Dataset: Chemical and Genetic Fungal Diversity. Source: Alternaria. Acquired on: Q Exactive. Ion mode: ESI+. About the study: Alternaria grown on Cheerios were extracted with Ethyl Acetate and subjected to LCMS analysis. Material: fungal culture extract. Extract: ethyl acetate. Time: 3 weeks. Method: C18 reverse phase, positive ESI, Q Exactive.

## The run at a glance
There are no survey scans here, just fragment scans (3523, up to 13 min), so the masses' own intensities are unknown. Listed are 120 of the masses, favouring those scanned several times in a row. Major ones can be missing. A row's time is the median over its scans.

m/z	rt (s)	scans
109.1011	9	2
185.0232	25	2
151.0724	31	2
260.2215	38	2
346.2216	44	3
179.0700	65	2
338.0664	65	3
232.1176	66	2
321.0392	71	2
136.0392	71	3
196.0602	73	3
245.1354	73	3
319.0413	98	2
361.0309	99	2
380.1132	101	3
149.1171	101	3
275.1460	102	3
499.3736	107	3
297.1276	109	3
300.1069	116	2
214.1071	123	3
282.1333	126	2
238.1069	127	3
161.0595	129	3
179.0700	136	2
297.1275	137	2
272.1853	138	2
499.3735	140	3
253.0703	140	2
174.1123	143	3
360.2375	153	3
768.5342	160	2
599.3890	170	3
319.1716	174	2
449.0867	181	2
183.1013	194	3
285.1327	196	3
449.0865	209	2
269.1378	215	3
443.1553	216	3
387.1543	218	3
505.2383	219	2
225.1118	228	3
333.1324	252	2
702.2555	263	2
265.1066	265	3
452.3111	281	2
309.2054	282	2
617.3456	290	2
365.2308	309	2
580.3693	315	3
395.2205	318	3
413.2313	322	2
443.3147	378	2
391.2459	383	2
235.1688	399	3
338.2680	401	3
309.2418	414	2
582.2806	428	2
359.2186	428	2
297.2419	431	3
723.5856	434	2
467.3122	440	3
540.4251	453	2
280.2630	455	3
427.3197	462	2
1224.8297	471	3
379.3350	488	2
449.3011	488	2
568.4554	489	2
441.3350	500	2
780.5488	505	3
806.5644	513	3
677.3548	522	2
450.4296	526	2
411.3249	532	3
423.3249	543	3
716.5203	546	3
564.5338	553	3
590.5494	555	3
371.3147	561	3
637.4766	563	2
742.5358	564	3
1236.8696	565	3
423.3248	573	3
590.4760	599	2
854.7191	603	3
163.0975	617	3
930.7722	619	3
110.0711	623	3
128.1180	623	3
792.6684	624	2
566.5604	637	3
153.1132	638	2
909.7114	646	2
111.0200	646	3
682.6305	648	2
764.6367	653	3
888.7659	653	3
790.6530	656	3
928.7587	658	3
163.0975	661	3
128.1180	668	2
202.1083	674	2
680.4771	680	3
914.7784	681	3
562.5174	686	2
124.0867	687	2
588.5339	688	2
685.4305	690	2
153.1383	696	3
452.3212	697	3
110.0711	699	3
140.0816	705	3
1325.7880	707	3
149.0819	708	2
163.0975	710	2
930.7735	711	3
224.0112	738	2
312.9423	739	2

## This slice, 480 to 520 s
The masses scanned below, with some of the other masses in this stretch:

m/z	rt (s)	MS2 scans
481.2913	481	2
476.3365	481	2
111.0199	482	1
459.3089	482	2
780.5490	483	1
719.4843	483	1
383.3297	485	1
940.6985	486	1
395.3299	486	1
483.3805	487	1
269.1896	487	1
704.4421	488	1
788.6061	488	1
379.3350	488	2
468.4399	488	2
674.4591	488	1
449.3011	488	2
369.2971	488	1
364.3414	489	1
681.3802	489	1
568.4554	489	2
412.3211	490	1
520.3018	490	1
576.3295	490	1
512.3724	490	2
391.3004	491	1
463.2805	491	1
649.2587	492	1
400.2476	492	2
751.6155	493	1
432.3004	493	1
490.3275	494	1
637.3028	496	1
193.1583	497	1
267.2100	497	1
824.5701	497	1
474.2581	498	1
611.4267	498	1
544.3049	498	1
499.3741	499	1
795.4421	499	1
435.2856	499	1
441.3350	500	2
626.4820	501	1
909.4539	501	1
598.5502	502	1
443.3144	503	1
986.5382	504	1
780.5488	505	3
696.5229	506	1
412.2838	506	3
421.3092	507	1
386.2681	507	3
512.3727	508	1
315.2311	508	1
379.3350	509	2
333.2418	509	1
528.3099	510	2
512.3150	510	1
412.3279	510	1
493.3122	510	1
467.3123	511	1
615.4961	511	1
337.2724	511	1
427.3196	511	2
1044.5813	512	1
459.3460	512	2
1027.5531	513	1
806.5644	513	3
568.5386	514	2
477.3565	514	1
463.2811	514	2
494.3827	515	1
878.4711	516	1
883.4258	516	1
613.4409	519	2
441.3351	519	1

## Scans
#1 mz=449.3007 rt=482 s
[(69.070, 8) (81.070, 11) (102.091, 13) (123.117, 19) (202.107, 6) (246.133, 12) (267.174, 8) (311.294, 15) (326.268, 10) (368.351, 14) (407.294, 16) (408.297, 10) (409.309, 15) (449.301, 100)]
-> By mass alone: 123.117 C9H15+, 102.091 C5H12NO+, 81.070 C6H9+, 69.070 C5H9+. No confident formula. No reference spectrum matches.

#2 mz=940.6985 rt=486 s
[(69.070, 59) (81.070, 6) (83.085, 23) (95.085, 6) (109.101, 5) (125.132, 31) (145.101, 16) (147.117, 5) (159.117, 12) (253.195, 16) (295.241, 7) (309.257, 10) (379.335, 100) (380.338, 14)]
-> By mass alone: 159.117 C12H15+, 145.101 C11H13+, 125.132 C9H17+, 109.101 C8H13+, 95.085 C7H11+, 83.085 C6H11+, 81.070 C6H9+, 69.070 C5H9+. No confident formula. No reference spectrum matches.

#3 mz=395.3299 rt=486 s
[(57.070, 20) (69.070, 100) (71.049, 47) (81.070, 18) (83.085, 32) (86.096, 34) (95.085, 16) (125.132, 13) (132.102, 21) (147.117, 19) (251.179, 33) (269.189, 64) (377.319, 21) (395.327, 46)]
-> Mass differences fit H2O to 377.319. By mass alone: 147.117 C11H15+, 132.102 C6H14NO2+, 125.132 C9H17+, 95.085 C7H11+, 86.096 C5H12N+, 83.085 C6H11+, 81.070 C6H9+, 71.049 C4H7O+, 69.070 C5H9+, 57.070 C4H9+. No confident formula. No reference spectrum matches.

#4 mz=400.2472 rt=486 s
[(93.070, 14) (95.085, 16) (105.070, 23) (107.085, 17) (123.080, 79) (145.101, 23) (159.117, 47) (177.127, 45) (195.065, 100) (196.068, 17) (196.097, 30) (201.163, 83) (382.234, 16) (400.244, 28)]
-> C24H34NO4+; most likely C24H33NO4 as [M+H]+. No structure assigned.
Assigned peaks:
  400.244: precursor
  201.163: C15H21+ loss of C9H13NO4
  196.097: C10H14NO3+
  195.065: C10H11O4+
  177.127: C12H17O+
  159.117: C12H15+
  145.101: C11H13+
  123.080: C8H11O+
  107.085: C8H11+
  105.070: C8H9+
  95.085: C7H11+
  93.070: C7H9+

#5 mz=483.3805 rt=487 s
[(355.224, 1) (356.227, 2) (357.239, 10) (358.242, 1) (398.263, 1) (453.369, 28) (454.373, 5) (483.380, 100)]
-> Best ion formula, uncertain: C30H52NaO3+. Likely class: Prenol lipids. This scan alone may not settle the call.
Assigned peaks:
  483.380: precursor
  453.369: C29H50NaO2+ loss of CH2O
  357.239: C21H34NaO3+ loss of C9H18
Possible structures for C30H52O3 [M+Na]+ (probability):
  Protopanaxadiol, CC(C)=CCCC(C)(O)C1CCC2(C)C1C(O)CC1C3(C)CCC(O)C(C)(C)C3CCC12C, p=0.29
  Panaxadiol, CC1(C)CCCC(C)(C2CCC3(C)C2C(O)CC2C4(C)CCC(O)C(C)(C)C4CCC23C)O1, p=0.03
  something else, p=0.68

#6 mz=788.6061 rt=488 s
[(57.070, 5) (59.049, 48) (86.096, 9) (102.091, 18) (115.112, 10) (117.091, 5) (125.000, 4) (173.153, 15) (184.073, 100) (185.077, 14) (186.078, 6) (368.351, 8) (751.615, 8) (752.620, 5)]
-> By mass alone: 173.153 C10H21O2+, 115.112 C7H15O+, 102.091 C5H12NO+, 86.096 C5H12N+, 59.049 C3H7O+, 57.070 C4H9+. No confident formula. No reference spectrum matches.

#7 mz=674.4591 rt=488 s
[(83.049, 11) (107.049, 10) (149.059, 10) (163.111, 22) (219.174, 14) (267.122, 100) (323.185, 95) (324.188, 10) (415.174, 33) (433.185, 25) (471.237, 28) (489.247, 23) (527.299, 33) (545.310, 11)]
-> Likely CC(C)(C)c1cc(CCC(=O)OCC(CO)(CO)COC(=O)CCc2cc(C(C)(C)C)c(O)c(C(C)(C)C)c2)cc(C(C)(C)C)c1O (C39H60O8, [M+NH4]+). Likely class: Benzene and substituted derivatives.
Assigned peaks:
  545.310: C31H45O8+ loss of C8H19N
  489.247: C27H37O8+ loss of C12H27N
  433.185: C23H29O8+
  323.185: C18H27O5+
  267.122: C14H19O5+
  219.174: C15H23O+ from *Cc1cc(C(C)(C)C)c(O)c(C(C)(C)C)c1
  163.111: C11H15O+
  149.059: C9H9O2+
  107.049: C7H7O+ hydroxybenzyl
  83.049: C5H7O+
Possible structures for C39H60O8 [M+NH4]+ (probability):
  CC(C)(C)c1cc(CCC(=O)OCC(CO)(CO)COC(=O)CCc2cc(C(C)(C)C)c(O)c(C(C)(C)C)c2)cc(C(C)(C)C)c1O, p=0.77
  something else, p=0.23

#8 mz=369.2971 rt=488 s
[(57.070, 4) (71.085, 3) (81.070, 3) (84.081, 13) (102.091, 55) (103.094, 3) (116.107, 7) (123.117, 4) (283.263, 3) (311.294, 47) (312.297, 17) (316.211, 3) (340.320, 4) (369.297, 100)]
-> By mass alone: 123.117 C9H15+, 116.107 C6H14NO+, 102.091 C5H12NO+, 84.081 C5H10N+, 81.070 C6H9+, 71.085 C5H11+, 57.070 C4H9+. No confident formula. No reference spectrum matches.

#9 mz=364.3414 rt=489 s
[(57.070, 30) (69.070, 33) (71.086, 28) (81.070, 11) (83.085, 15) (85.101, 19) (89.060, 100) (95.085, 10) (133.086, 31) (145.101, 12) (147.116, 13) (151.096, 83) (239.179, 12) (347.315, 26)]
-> [M+NH4]+ of C20H42O4; a weak lead is 2-[2-(2-tetradecoxyethoxy)ethoxy]ethanol, CCCCCCCCCCCCCCOCCOCCOCCO or something close to it.
Assigned peaks:
  347.315: C20H43O4+ loss of NH3
  151.096: C6H15O4+
  147.116: C11H15+
  95.085: C7H11+
  85.101: C6H13+
  83.085: C6H11+
  81.070: C6H9+
  71.086: C5H11+
  69.070: C5H9+
  57.070: C4H9+
Possible structures for C20H42O4 [M+NH4]+ (probability):
  2-[2-(2-tetradecoxyethoxy)ethoxy]ethanol, CCCCCCCCCCCCCCOCCOCCOCCO, p=0.29
  something else, p=0.71

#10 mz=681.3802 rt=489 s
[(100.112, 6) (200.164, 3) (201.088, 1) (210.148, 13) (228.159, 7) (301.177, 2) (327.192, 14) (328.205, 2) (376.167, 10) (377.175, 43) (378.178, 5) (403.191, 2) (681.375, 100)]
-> Best ion formula, uncertain: C38H58NaO7S+. This ion alone may not settle the call.
Assigned peaks:
  681.375: precursor
  403.191: C21H32NaO4S+
  377.175: C19H30NaO4S+
  376.167: C19H29NaO4S+•
  327.192: C19H28NaO3+
  301.177: C17H26NaO3+

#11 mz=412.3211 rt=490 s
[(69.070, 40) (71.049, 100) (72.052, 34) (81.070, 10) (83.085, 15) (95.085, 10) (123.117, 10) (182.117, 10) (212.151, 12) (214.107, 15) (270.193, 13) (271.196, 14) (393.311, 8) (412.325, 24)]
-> By mass alone: 123.117 C9H15+, 95.085 C7H11+, 83.085 C6H11+, 81.070 C6H9+, 71.049 C4H7O+, 69.070 C5H9+. No confident formula. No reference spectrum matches.

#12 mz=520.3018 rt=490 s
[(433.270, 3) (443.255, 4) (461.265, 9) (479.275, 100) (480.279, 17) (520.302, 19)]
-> Candidate ion formulas, none certain: C25H47NO8P+ 0.20. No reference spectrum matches.

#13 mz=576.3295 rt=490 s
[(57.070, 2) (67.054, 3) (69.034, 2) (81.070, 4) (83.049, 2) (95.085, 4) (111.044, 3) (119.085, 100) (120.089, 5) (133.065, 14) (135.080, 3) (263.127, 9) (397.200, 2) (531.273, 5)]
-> By mass alone: 119.085 C9H11+. Candidate ion formulas, none certain: C35H46NO6+ 0.12. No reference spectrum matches.

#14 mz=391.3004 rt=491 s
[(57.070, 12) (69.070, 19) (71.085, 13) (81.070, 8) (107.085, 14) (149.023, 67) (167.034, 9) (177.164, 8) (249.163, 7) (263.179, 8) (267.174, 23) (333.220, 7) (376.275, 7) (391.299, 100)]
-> Best ion formula, uncertain: C28H39O+. This ion alone may not settle the call.
Assigned peaks:
  391.299: precursor
  376.275: C27H36O+•
  333.220: C24H29O+ loss of C4H10
  267.174: C19H23O+ loss of C9H16
  263.179: C20H23+ loss of C8H16O
  249.163: C19H21+ loss of C9H18O
  177.164: C13H21+
  107.085: C8H11+
  81.070: C6H9+
  71.085: C5H11+
  69.070: C5H9+
  57.070: C4H9+

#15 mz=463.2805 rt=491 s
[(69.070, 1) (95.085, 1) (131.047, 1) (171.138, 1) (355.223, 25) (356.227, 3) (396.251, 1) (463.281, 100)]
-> C28H40NaO4+; most likely C28H40O4 as [M+Na]+. No structure assigned.
Assigned peaks:
  463.281: precursor
  355.223: C21H32NaO3+ loss of C7H8O
  171.138: C10H19O2+
Possible structures for C28H40O4 [M+Na]+ (probability):
  Jiangxienone, CC(C)C(C)C=CC(C)C1CCC2C(=CC(=O)OC3(C)CCC=CC3=O)C(=O)CCC21C, p=0.48
  something else, p=0.52

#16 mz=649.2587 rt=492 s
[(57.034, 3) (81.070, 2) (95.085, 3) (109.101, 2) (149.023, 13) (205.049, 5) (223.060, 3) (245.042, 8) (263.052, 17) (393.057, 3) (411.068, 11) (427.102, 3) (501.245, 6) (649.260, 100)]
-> C34H42NaO11+; most likely C34H42O11 as [M+Na]+. No structure assigned.
Assigned peaks:
  649.260: precursor
  501.245: C26H38NaO8+ loss of C8H4O3
  427.102: C22H19O9+
  411.068: C19H16NaO9+
  393.057: C19H14NaO8+
  263.052: C11H12NaO6+
  245.042: C11H10NaO5+
  223.060: C11H11O5+
  205.049: C11H9O4+
  149.023: C8H5O3+
  109.101: C8H13+
  95.085: C7H11+
  81.070: C6H9+
  57.034: C3H5O+

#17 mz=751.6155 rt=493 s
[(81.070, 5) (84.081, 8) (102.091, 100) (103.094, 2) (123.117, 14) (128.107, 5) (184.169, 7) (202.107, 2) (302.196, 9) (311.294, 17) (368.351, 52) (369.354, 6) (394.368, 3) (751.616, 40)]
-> By mass alone: 123.117 C9H15+, 102.091 C5H12NO+, 84.081 C5H10N+, 81.070 C6H9+. Candidate ion formulas, none certain: C42H84N2NaO7+ 0.08. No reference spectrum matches.

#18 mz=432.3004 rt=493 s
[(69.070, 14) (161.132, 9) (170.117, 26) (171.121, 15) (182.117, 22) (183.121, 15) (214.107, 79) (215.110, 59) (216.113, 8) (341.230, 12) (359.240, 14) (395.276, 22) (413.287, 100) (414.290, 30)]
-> By mass alone: 170.117 C9H16NO2+, 161.132 C12H17+, 69.070 C5H9+. No confident formula. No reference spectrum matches.

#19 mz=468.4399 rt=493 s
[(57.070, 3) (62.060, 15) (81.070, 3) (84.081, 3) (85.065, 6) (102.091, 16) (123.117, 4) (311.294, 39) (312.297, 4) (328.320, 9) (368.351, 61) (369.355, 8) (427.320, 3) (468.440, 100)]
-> Likely CCCCCCCCCCCCCCCCCC(=O)OCCN1C(C)(C)CC(O)CC1(C)C or a close isomer (C29H57NO3, [M+H]+). Likely class: Fatty Acyls.
Assigned peaks:
  468.440: precursor
  368.351: C23H46NO2+ loss of C6H12O
  328.320: C20H42NO2+ loss of C9H16O
  311.294: C20H39O2+ loss of C9H19NO
  123.117: C9H15+
  102.091: C5H12NO+
  85.065: C5H9O+
  84.081: C5H10N+
  81.070: C6H9+
  62.060: C2H8NO+
  57.070: C4H9+

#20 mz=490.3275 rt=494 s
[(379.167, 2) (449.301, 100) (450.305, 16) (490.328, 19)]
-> Best ion formula, uncertain: C30H45NNaO3+. This ion alone may not settle the call.
Assigned peaks:
  490.328: precursor
  449.301: C28H42NaO3+ loss of C2H3N

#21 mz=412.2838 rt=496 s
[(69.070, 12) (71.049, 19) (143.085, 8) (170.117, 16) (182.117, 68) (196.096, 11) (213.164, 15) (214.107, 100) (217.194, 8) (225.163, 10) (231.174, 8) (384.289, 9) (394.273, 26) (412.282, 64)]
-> Ion formula C26H38NO3+; adduct and structure open. Likely class: Prenol lipids.
Assigned peaks:
  412.282: precursor
  394.273: C26H36NO2+ loss of H2O
  384.289: C25H38NO2+ loss of CO
  231.174: C16H23O+ loss of C10H15NO2
  225.163: C17H21+ loss of C9H17NO3
  217.194: C16H25+ loss of C10H13NO3
  213.164: C16H21+ loss of C10H17NO3
  196.096: C10H14NO3+
  182.117: C10H16NO2+
  170.117: C9H16NO2+
  143.085: C11H11+
  71.049: C4H7O+
  69.070: C5H9+

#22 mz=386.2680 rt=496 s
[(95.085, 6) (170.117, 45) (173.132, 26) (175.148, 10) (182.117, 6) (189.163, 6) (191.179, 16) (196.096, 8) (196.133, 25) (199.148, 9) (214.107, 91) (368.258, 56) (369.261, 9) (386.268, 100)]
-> C24H36NO3+; most likely C24H35NO3 as [M+H]+. No structure assigned.
Assigned peaks:
  386.268: precursor
  368.258: C24H34NO2+ loss of H2O
  199.148: C15H19+ loss of C9H17NO3
  196.133: C11H18NO2+ loss of C13H18O
  196.096: C10H14NO3+ loss of C14H22
  191.179: C14H23+ loss of C10H13NO3
  189.163: C14H21+ loss of C10H15NO3
  182.117: C10H16NO2+
  175.148: C13H19+
  173.132: C13H17+
  170.117: C9H16NO2+
  95.085: C7H11+

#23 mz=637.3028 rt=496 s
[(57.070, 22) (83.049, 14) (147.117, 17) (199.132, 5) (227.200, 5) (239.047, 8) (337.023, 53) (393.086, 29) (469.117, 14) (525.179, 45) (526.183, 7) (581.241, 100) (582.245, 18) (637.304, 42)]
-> Best ion formula, uncertain: C33H51O8P2+.
Assigned peaks:
  637.304: precursor
  581.241: C29H43O8P2+ loss of C4H8
  525.179: C25H35O8P2+ loss of C8H16
  469.117: C21H27O8P2+ loss of C12H24
  393.086: C15H23O8P2+
  337.023: C11H15O8P2+
  239.047: C11H12O4P+
  227.200: C14H27O2+
  199.132: C11H19O3+
  147.117: C11H15+
  83.049: C5H7O+
  57.070: C4H9+
Possible structures for C33H50O8P2 [M+H]+ (probability):
  CC(C)(C)c1ccc(OP2(=O)OCC3(CO2)COP(=O)(Oc2ccc(C(C)(C)C)cc2C(C)(C)C)OC3)c(C(C)(C)C)c1, p=0.47
  something else, p=0.53

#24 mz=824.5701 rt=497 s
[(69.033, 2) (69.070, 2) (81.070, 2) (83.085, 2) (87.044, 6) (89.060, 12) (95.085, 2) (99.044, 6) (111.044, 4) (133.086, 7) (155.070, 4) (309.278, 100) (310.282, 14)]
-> Best ion formula, uncertain: C42H82NO14+.
Assigned peaks:
  309.278: C20H37O2+
  133.086: C6H13O3+
  111.044: C6H7O2+
  99.044: C5H7O2+
  89.060: C4H9O2+
  87.044: C4H7O2+

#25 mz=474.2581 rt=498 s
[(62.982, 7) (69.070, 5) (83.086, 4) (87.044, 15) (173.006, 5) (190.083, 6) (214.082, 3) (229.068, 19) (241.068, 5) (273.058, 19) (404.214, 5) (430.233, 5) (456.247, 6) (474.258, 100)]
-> Mass differences fit H2O to 456.247. By mass alone: 87.044 C4H7O2+, 83.086 C6H11+, 69.070 C5H9+. No confident formula. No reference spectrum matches.

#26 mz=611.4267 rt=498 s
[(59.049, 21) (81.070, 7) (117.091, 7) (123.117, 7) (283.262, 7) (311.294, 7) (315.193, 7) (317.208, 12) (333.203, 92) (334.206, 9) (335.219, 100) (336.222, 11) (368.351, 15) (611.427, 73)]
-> Best ion formula, uncertain: C36H60NaO6+. This ion alone may not settle the call.
Assigned peaks:
  611.427: precursor
  335.219: C18H32NaO4+
  333.203: C18H30NaO4+
  317.208: C18H30NaO3+
  315.193: C18H28NaO3+
  311.294: C20H39O2+
  283.262: C18H35O2+
  123.117: C9H15+
  117.091: C6H13O2+
  81.070: C6H9+
  59.049: C3H7O+

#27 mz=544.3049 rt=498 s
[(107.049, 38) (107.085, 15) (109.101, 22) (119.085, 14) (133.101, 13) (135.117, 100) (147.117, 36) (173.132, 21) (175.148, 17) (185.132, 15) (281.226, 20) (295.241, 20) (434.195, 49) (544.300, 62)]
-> Candidate ion formulas, none certain: C34H42NO5+ 0.69. Under C34H42NO5+: fragments: 434.195 C26H28NO5+, 295.241 C22H31+, 281.226 C21H29+, 185.132 C14H17+, 175.148 C13H19+, 173.132 C13H17+, 147.117 C11H15+, 135.117 C10H15+, 133.101 C10H13+, 119.085 C9H11+, 109.101 C8H13+, 107.085 C8H11+, 107.049 C7H7O+. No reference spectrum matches.

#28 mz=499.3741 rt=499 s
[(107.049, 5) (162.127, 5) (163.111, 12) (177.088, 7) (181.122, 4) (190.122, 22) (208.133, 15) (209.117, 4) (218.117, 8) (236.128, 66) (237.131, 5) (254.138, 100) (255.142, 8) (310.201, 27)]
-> Best ion formula, uncertain: C27H51N2O6+.
Assigned peaks:
  310.201: C17H28NO4+ loss of C10H23NO2
  254.138: C13H20NO4+
  236.128: C13H18NO3+
  218.117: C13H16NO2+
  208.133: C12H18NO2+
  190.122: C12H16NO+
  181.122: C11H17O2+
  163.111: C11H15O+
  162.127: C11H16N+
  107.049: C7H7O+

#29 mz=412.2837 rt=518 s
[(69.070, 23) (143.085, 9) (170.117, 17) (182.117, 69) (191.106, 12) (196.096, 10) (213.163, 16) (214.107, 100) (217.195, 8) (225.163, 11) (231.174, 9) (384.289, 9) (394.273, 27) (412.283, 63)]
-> Ion formula C26H38NO3+; adduct and structure open. Likely class: Prenol lipids.
Assigned peaks:
  412.283: precursor
  394.273: C26H36NO2+ loss of H2O
  384.289: C25H38NO2+ loss of CO
  231.174: C16H23O+ loss of C10H15NO2
  225.163: C17H21+ loss of C9H17NO3
  217.195: C16H25+ loss of C10H13NO3
  213.163: C16H21+ loss of C10H17NO3
  196.096: C10H14NO3+
  191.106: C12H15O2+
  182.117: C10H16NO2+
  170.117: C9H16NO2+
  143.085: C11H11+
  69.070: C5H9+

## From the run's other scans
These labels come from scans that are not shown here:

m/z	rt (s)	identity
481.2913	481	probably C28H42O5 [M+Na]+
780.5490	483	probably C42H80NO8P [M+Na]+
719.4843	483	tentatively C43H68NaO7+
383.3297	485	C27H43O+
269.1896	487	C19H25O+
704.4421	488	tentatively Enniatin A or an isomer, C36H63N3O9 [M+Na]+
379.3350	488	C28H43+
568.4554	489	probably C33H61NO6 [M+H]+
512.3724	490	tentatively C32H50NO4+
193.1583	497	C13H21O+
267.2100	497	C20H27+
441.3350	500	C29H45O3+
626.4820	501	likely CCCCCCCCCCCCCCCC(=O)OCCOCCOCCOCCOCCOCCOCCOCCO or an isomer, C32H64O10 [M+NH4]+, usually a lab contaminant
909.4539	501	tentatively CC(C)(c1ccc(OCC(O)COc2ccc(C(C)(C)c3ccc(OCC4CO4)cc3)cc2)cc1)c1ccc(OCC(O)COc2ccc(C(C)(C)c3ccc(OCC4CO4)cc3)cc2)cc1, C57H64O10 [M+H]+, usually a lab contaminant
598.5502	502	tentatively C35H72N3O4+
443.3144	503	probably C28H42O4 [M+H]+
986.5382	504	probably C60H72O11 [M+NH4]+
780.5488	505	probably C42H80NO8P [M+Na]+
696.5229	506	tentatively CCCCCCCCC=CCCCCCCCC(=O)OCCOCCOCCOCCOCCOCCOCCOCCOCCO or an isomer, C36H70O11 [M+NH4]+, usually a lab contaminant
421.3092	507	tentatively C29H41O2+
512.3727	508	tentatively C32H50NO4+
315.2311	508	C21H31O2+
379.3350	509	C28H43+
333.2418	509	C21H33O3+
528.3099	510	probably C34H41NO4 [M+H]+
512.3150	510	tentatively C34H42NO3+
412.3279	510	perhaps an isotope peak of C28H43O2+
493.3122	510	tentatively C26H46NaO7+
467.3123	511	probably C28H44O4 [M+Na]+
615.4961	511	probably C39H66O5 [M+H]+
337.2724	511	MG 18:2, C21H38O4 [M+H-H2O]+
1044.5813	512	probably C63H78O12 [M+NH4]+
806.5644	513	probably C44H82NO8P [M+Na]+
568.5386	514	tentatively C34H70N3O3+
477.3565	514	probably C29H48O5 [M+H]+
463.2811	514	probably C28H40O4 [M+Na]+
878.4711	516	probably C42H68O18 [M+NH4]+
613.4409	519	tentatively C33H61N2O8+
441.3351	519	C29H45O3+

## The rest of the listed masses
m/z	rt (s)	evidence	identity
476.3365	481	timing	probably [M+NH4]+ of the molecule that gives 481.2913 (C28H42O5)
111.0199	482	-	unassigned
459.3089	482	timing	probably [M+H]+ of the molecule that gives 481.2913 (C28H42O5)
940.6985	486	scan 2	unassigned
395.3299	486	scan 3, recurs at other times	unassigned (perhaps background, or a peak's tail)
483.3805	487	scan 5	tentatively C30H52NaO3+
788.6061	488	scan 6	unassigned
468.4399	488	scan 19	likely CCCCCCCCCCCCCCCCCC(=O)OCCN1C(C)(C)CC(O)CC1(C)C or an isomer, C29H57NO3 [M+H]+, usually a lab contaminant
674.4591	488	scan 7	likely CC(C)(C)c1cc(CCC(=O)OCC(CO)(CO)COC(=O)CCc2cc(C(C)(C)C)c(O)c(C(C)(C)C)c2)cc(C(C)(C)C)c1O, C39H60O8 [M+NH4]+, usually a lab contaminant
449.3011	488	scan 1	unassigned
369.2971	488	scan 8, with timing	probably [M+Na]+ of the molecule that gives 364.3414 (tentatively 2-[2-(2-tetradecoxyethoxy)ethoxy]ethanol or an isomer), usually a lab contaminant
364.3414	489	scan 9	tentatively 2-[2-(2-tetradecoxyethoxy)ethoxy]ethanol or an isomer, C20H42O4 [M+NH4]+, usually a lab contaminant
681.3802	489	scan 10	tentatively C38H58NaO7S+
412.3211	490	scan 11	unassigned
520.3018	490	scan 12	unassigned
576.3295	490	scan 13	unassigned
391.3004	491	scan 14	tentatively C28H39O+
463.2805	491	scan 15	probably C28H40O4 [M+Na]+
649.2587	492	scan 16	probably C34H42O11 [M+Na]+
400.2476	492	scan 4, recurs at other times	probably C24H33NO4 [M+H]+ (perhaps background, or a peak's tail)
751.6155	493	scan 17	unassigned
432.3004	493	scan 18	unassigned
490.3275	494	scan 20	tentatively C30H45NNaO3+
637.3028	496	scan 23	tentatively C33H51O8P2+
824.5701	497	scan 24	tentatively C42H82NO14+
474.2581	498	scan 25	unassigned
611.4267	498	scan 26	tentatively C36H60NaO6+
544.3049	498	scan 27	unassigned
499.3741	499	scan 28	tentatively C27H51N2O6+
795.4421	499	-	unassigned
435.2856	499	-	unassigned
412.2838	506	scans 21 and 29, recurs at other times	C26H38NO3+ (perhaps background, or a peak's tail)
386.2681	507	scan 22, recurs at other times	probably C24H35NO3 [M+H]+ (perhaps background, or a peak's tail)
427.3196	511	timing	probably [M+H-H2O]+ of the molecule that gives 467.3123 (C28H44O4)
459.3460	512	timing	probably [M+H-H2O]+ of the molecule that gives 477.3565 (C29H48O5)
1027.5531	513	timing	probably [M+H]+ of the molecule that gives 1044.5813 (C63H78O12)
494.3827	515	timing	probably [M+NH4]+ of the molecule that gives 477.3565 (C29H48O5)
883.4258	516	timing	probably [M+Na]+ of the molecule that gives 878.4711 (C42H68O18)

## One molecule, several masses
- At 481 s, 3 masses probably come from one molecule, C28H42O5: 481.2913 [M+Na]+, 459.3089 [M+H]+ and 476.3365 [M+NH4]+.
- At 489 s, 2 masses probably come from one molecule, tentatively 2-[2-(2-tetradecoxyethoxy)ethoxy]ethanol or an isomer (C20H42O4), usually a lab contaminant: 364.3414 [M+NH4]+ and 369.2971 [M+Na]+.
- At 511 s, 2 masses probably come from one molecule, C28H44O4: 467.3123 [M+Na]+ and 427.3196 [M+H-H2O]+.
- At 512 s, 2 masses probably come from one molecule, C63H78O12: 1044.5813 [M+NH4]+ and 1027.5531 [M+H]+.
- At 514 s, 3 masses probably come from one molecule, C29H48O5: 477.3565 [M+H]+, 494.3827 [M+NH4]+ and 459.3460 [M+H-H2O]+.
- At 516 s, 2 masses probably come from one molecule, C42H68O18: 878.4711 [M+NH4]+ and 883.4258 [M+Na]+.